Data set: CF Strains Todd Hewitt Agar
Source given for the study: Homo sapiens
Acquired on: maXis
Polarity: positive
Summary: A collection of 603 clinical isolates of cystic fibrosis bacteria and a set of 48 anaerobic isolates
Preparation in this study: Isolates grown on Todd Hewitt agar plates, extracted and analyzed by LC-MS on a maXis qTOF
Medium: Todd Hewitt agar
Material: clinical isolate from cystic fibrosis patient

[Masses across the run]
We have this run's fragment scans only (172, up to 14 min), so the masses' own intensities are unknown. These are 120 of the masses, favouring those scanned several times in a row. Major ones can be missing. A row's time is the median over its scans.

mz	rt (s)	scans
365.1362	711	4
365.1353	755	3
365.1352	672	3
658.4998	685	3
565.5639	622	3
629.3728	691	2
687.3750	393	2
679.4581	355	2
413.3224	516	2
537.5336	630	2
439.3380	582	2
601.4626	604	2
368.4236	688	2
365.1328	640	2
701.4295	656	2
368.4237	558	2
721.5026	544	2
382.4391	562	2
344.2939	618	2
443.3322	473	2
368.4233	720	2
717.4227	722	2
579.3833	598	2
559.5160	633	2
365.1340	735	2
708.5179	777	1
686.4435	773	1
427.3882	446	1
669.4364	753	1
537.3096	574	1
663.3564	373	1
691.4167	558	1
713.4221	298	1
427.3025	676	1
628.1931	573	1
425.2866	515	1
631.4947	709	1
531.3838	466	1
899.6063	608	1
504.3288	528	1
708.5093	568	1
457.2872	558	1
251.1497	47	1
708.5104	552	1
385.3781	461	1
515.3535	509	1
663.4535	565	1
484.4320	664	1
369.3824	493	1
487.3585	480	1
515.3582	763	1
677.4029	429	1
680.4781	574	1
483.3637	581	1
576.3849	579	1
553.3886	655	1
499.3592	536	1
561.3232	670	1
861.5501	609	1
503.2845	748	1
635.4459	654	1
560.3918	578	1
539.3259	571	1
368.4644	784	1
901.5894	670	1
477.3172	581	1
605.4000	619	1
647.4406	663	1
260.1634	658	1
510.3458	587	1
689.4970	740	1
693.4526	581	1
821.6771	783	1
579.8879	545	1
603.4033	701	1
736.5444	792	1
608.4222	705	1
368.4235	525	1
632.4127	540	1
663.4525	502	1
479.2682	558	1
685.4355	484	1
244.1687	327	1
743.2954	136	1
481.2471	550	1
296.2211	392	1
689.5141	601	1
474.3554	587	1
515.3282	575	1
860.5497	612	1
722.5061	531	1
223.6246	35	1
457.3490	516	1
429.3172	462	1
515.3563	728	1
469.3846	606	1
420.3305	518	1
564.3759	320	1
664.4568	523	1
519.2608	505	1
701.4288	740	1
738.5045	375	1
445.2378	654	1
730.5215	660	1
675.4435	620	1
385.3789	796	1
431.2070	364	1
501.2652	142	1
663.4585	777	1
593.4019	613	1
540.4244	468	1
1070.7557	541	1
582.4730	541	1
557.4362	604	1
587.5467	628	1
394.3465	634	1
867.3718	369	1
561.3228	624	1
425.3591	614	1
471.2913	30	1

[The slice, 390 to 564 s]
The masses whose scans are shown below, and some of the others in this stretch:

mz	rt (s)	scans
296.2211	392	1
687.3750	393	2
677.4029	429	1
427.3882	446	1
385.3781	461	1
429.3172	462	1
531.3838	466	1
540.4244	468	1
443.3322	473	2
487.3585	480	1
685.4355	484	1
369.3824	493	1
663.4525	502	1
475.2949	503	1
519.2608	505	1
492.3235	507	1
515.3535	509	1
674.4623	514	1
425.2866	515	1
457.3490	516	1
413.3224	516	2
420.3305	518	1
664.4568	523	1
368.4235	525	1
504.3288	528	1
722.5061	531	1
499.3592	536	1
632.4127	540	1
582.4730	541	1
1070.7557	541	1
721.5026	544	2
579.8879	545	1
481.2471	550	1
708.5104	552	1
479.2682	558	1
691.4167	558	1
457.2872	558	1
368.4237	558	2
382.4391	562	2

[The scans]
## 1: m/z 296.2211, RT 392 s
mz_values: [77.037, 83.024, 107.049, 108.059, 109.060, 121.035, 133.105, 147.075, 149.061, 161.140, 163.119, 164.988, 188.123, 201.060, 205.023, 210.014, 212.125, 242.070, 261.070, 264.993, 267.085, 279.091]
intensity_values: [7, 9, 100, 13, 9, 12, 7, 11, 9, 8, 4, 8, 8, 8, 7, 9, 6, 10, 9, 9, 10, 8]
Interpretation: Ion formula probably C17H30NO3+. Confidence 0.79.
Assigned peaks: 149.061 = C9H9O2+ | 107.049 = C7H7O+ | 77.037 = C6H5+

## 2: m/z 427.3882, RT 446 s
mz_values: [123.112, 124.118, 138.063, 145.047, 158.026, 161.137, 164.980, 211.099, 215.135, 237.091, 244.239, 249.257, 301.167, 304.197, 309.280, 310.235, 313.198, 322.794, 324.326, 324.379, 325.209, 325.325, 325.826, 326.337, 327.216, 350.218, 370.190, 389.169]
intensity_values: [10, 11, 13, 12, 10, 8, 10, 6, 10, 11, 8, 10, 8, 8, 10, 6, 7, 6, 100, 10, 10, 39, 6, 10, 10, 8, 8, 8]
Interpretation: Ion formula probably C25H51N2O3+.

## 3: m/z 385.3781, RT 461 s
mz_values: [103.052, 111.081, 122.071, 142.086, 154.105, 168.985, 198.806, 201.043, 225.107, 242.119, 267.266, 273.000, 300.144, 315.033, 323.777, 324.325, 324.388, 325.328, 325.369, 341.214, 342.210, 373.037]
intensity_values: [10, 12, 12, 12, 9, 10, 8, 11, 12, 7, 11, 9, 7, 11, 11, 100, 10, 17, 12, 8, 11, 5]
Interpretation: Ion formula probably C23H49N2O2+. This scan alone may not settle the call. Confidence 0.71.
Assigned peaks: 324.325 = C21H42NO+ | 267.266 = C18H35O+ | 142.086 = C7H12NO2+ | 111.081 = C7H11O+

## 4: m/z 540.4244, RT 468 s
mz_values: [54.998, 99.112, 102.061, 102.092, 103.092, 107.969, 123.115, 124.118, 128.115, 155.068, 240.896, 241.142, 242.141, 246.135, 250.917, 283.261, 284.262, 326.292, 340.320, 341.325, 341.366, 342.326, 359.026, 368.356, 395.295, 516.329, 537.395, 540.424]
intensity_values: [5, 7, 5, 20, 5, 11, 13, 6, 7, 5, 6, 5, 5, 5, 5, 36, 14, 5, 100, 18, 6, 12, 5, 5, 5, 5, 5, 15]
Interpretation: Ion formula probably C31H58NO6+. Confidence 0.81.
Assigned peaks: 540.424 = precursor | 340.320 = C21H42NO2+ | 283.261 = C18H35O2+ | 241.142 = C13H21O4+ | 155.068 = C8H11O3+ | 123.115 = C9H15+ | 102.092 = C5H12NO+

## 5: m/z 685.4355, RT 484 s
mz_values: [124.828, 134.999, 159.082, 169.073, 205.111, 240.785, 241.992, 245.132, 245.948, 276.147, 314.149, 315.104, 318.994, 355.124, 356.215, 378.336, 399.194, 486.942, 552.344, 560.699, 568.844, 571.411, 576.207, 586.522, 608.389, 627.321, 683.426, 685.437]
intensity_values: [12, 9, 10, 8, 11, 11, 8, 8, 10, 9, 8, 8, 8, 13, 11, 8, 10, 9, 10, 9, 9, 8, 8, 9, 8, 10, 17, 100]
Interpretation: Ion formula C42H63NaO4P+; adduct and structure open. Another ion of the same compound would help confirm this.

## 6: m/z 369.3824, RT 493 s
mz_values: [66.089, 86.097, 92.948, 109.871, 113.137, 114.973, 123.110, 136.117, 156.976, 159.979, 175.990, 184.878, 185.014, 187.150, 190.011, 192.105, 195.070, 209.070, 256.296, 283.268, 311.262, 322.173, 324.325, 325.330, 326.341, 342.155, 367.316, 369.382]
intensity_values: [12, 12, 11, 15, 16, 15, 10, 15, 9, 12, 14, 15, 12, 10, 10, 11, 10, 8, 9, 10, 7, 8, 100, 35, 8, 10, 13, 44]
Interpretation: Ion formula probably C23H49N2O+.

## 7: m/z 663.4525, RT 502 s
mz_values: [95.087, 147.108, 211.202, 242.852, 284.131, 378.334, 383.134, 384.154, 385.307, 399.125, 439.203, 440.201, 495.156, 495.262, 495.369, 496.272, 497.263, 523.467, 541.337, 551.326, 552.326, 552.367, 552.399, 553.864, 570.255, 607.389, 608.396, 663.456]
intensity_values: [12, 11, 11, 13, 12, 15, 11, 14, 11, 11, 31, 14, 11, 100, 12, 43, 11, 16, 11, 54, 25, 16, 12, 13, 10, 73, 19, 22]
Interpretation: [M+H]+ of C42H63O4P; best candidate, uncertain: Tris(2,4-di-tert-butylphenyl)phosphate, CC(C)(C)c1ccc(OP(=O)(Oc2ccc(C(C)(C)C)cc2C(C)(C)C)Oc2ccc(C(C)(C)C)cc2C(C)(C)C)c(C(C)(C)C)c1. Confidence 0.52. Likely class: Organic phosphoric acids and derivatives.
Assigned peaks: 663.456 = precursor | 607.389 = C38H56O4P+ | 551.326 = C34H48O4P+ | 495.262 = C30H40O4P+ | 439.203 = C26H32O4P+
Structure candidates for C42H63O4P [M+H]+, most likely first: Tris(2,4-di-tert-butylphenyl)phosphate, CC(C)(C)c1ccc(OP(=O)(Oc2ccc(C(C)(C)C)cc2C(C)(C)C)Oc2ccc(C(C)(C)C)cc2C(C)(C)C)c(C(C)(C)C)c1 52% | tris(2,6-ditert-butylphenyl) phosphate, CC(C)(C)c1cccc(C(C)(C)C)c1OP(=O)(Oc1c(C(C)(C)C)cccc1C(C)(C)C)Oc1c(C(C)(C)C)cccc1C(C)(C)C 7% | tris(2,5-ditert-butylphenyl) phosphate, CC(C)(C)c1ccc(C(C)(C)C)c(OP(=O)(Oc2cc(C(C)(C)C)ccc2C(C)(C)C)Oc2cc(C(C)(C)C)ccc2C(C)(C)C)c1 3% | something else 38%

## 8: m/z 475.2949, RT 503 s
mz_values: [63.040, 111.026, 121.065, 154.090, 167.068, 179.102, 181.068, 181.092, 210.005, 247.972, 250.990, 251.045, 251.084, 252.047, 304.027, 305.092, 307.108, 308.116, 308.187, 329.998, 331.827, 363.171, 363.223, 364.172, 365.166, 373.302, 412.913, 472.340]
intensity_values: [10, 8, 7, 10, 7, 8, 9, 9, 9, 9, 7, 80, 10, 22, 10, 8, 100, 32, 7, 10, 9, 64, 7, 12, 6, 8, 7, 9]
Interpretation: Ion formula probably C28H44O4P+. This scan alone may not settle the call. Confidence 0.81.
Assigned peaks: 363.171 = C20H28O4P+ | 307.108 = C16H20O4P+ | 305.092 = C16H18O4P+ | 251.045 = C12H12O4P+ | 121.065 = C8H9O+
Structure candidates for C28H43O4P [M+H]+, most likely first: bis(4-tert-butylphenyl) 2-ethylhexyl phosphate, CCCCC(CC)COP(=O)(Oc1ccc(C(C)(C)C)cc1)Oc1ccc(C(C)(C)C)cc1 15% | CC(C)(C)CC(C)(C)c1ccc(OP(=O)(O)Oc2ccc(C(C)(C)CC(C)(C)C)cc2)cc1 13% | bis(2,4-ditert-butylphenyl) hydrogen phosphate, CC(C)(C)c1ccc(OP(=O)(O)Oc2ccc(C(C)(C)C)cc2C(C)(C)C)c(C(C)(C)C)c1 7% | bis(4-octylphenyl) hydrogen phosphate, CCCCCCCCc1ccc(OP(=O)(O)Oc2ccc(CCCCCCCC)cc2)cc1 4% | something else 61%

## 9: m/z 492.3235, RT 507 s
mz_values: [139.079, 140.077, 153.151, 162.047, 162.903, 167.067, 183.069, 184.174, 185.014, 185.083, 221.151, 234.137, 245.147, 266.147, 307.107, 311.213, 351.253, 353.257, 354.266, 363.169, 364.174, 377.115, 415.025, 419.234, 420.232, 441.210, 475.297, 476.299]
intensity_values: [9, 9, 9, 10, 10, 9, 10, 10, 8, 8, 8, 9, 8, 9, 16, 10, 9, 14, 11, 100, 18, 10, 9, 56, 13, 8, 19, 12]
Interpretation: Ion formula probably C28H47NO4P+. Another ion of the same compound would help confirm this. Confidence 0.82.
Assigned peaks: 475.297 = C28H44O4P+ | 419.234 = C24H36O4P+ | 363.169 = C20H28O4P+ | 307.107 = C16H20O4P+

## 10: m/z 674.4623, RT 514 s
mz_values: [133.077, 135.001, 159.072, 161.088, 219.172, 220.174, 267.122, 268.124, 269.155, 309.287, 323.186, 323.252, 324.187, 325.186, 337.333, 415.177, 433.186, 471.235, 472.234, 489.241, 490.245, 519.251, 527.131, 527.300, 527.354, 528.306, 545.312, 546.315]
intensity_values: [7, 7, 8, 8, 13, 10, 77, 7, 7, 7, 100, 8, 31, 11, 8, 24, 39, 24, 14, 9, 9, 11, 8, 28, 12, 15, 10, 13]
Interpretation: [M+NH4]+ of C39H60O8, probably CC(C)(C)c1cc(CCC(=O)OCC(CO)(CO)COC(=O)CCc2cc(C(C)(C)C)c(O)c(C(C)(C)C)c2)cc(C(C)(C)C)c1O. Confidence 0.74.
Assigned peaks: 545.312 = C31H45O8+ | 490.245 = C26H36NO8+ | 433.186 = C23H29O8+ | 325.186 = C14H29O8+ | 323.186 = C18H27O5+ | 269.155 = C18H21O2+ | 267.122 = C14H19O5+
Structure candidates for C39H60O8 [M+NH4]+, most likely first: CC(C)(C)c1cc(CCC(=O)OCC(CO)(CO)COC(=O)CCc2cc(C(C)(C)C)c(O)c(C(C)(C)C)c2)cc(C(C)(C)C)c1O 74% | something else 26%

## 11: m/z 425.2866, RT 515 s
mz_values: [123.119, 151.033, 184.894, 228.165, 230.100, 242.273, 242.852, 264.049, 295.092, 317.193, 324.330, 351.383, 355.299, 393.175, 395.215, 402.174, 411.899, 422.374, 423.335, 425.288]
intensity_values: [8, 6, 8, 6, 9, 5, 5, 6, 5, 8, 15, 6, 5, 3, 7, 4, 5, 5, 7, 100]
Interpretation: Ion formula probably C22H42NaO6+. This scan alone may not settle the call.

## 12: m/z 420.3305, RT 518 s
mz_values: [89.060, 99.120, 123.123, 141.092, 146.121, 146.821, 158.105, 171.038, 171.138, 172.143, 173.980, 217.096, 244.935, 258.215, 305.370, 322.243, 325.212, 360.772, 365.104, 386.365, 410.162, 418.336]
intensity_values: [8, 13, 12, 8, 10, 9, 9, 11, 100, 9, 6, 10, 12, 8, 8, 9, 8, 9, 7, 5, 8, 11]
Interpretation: [M+NH4]+ of C22H42O6; a weak lead is Triethylene glycol bis(2-ethylhexanoate), CCCCC(CC)C(=O)OCCOCCOCCOC(=O)C(CC)CCCC or something close to it. Confidence 0.51.
Assigned peaks: 171.138 = C10H19O2+
Structure candidates for C22H42O6 [M+NH4]+, most likely first: Triethylene glycol bis(2-ethylhexanoate), CCCCC(CC)C(=O)OCCOCCOCCOC(=O)C(CC)CCCC 16% | something else 84%

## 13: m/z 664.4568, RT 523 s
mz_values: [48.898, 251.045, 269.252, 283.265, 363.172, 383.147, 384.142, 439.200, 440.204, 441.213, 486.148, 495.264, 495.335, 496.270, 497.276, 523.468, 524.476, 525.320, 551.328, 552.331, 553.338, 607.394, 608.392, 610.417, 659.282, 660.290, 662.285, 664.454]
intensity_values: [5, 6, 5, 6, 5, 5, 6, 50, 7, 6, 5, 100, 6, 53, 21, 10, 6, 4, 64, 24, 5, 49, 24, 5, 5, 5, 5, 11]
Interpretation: [M+H]+ of C42H63O4P; a weak lead is Tris(2,4-di-tert-butylphenyl)phosphate, CC(C)(C)c1ccc(OP(=O)(Oc2ccc(C(C)(C)C)cc2C(C)(C)C)Oc2ccc(C(C)(C)C)cc2C(C)(C)C)c(C(C)(C)C)c1 or something close to it. The selected precursor is its M+1 isotope peak. Confidence 0.50.

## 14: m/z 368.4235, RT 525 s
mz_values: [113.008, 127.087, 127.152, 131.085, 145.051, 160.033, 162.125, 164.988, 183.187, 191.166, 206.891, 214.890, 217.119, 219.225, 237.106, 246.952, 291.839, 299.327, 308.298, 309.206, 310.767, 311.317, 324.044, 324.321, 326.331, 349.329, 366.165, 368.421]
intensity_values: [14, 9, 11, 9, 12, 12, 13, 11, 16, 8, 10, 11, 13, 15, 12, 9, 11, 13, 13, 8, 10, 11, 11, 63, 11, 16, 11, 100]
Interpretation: Ion formula probably C25H54N+. This scan alone may not settle the call. Much of the strong signal is not assigned to this ion.

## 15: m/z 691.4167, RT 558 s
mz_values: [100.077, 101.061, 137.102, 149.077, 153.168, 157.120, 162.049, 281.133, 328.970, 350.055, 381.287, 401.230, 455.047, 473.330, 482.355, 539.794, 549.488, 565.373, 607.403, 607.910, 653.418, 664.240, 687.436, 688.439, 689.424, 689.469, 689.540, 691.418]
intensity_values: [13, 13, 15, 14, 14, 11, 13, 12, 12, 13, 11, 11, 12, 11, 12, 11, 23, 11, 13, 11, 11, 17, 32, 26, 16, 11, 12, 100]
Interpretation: Ion formula C40H60NaO8+; adduct and structure open. Another ion of the same compound would help confirm this.

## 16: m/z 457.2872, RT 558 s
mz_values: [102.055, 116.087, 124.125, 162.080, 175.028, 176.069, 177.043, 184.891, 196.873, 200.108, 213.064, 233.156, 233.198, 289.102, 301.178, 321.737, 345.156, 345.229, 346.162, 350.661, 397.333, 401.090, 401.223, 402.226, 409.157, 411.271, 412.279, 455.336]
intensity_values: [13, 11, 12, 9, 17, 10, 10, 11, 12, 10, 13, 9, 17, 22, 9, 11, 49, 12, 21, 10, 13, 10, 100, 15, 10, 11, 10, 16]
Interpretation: Mass differences fit C4H8 to 401.223. Fragments with one fitting formula: 102.055 C4H8NO2+.

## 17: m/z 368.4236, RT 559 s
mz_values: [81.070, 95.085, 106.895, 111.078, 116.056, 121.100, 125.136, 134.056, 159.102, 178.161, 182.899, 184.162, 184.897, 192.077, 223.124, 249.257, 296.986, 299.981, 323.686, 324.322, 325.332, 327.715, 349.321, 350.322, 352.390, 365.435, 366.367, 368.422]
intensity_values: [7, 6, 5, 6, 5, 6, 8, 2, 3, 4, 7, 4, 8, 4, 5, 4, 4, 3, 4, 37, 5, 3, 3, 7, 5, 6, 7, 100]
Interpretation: Ion formula probably C25H54N+. This scan alone may not settle the call.

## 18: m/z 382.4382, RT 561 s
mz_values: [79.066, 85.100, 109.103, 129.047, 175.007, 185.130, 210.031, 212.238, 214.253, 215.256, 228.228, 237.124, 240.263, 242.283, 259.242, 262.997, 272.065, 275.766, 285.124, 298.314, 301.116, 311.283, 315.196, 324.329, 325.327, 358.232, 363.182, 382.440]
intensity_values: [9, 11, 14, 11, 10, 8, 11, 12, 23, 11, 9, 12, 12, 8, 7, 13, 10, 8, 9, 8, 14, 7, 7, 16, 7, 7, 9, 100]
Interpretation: Ion formula probably C26H56N+. This scan alone may not settle the call.

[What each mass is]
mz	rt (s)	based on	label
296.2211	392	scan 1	tentatively C17H30NO3+
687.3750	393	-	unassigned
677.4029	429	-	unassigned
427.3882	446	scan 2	tentatively C25H51N2O3+
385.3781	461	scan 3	tentatively C23H49N2O2+
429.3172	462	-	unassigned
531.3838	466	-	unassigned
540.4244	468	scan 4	tentatively C31H58NO6+
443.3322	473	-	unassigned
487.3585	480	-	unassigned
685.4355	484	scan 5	probably C42H63NaO4P+
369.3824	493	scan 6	tentatively C23H49N2O+
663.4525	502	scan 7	tentatively Tris(2,4-di-tert-butylphenyl)phosphate, C42H63O4P [M+H]+, usually a lab contaminant
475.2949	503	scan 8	tentatively C28H44O4P+
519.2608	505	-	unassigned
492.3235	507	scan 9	tentatively C28H47NO4P+
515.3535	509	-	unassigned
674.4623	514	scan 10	likely CC(C)(C)c1cc(CCC(=O)OCC(CO)(CO)COC(=O)CCc2cc(C(C)(C)C)c(O)c(C(C)(C)C)c2)cc(C(C)(C)C)c1O, C39H60O8 [M+NH4]+, usually a lab contaminant
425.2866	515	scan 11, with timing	probably [M+Na]+ of the molecule that gives 420.3305 (tentatively Triethylene glycol bis(2-ethylhexanoate) or an isomer), usually a lab contaminant
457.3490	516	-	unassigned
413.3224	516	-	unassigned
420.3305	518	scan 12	tentatively Triethylene glycol bis(2-ethylhexanoate) or an isomer, C22H42O6 [M+NH4]+, usually a lab contaminant
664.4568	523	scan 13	perhaps an isotope peak of C42H64O4P+
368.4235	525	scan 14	tentatively C25H54N+ (the spectrum may be mixed)
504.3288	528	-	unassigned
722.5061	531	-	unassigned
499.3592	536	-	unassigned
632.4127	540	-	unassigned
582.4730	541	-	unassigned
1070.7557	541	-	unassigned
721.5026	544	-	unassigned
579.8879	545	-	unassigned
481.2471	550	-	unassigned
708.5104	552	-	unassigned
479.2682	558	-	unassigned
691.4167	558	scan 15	probably C40H60NaO8+
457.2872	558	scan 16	unassigned
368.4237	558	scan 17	tentatively C25H54N+
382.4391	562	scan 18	tentatively C26H56N+

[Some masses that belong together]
- At 518 s, 2 masses probably come from one molecule, tentatively Triethylene glycol bis(2-ethylhexanoate) or an isomer (C22H42O6), usually a lab contaminant: 420.3305 [M+NH4]+ and 425.2866 [M+Na]+.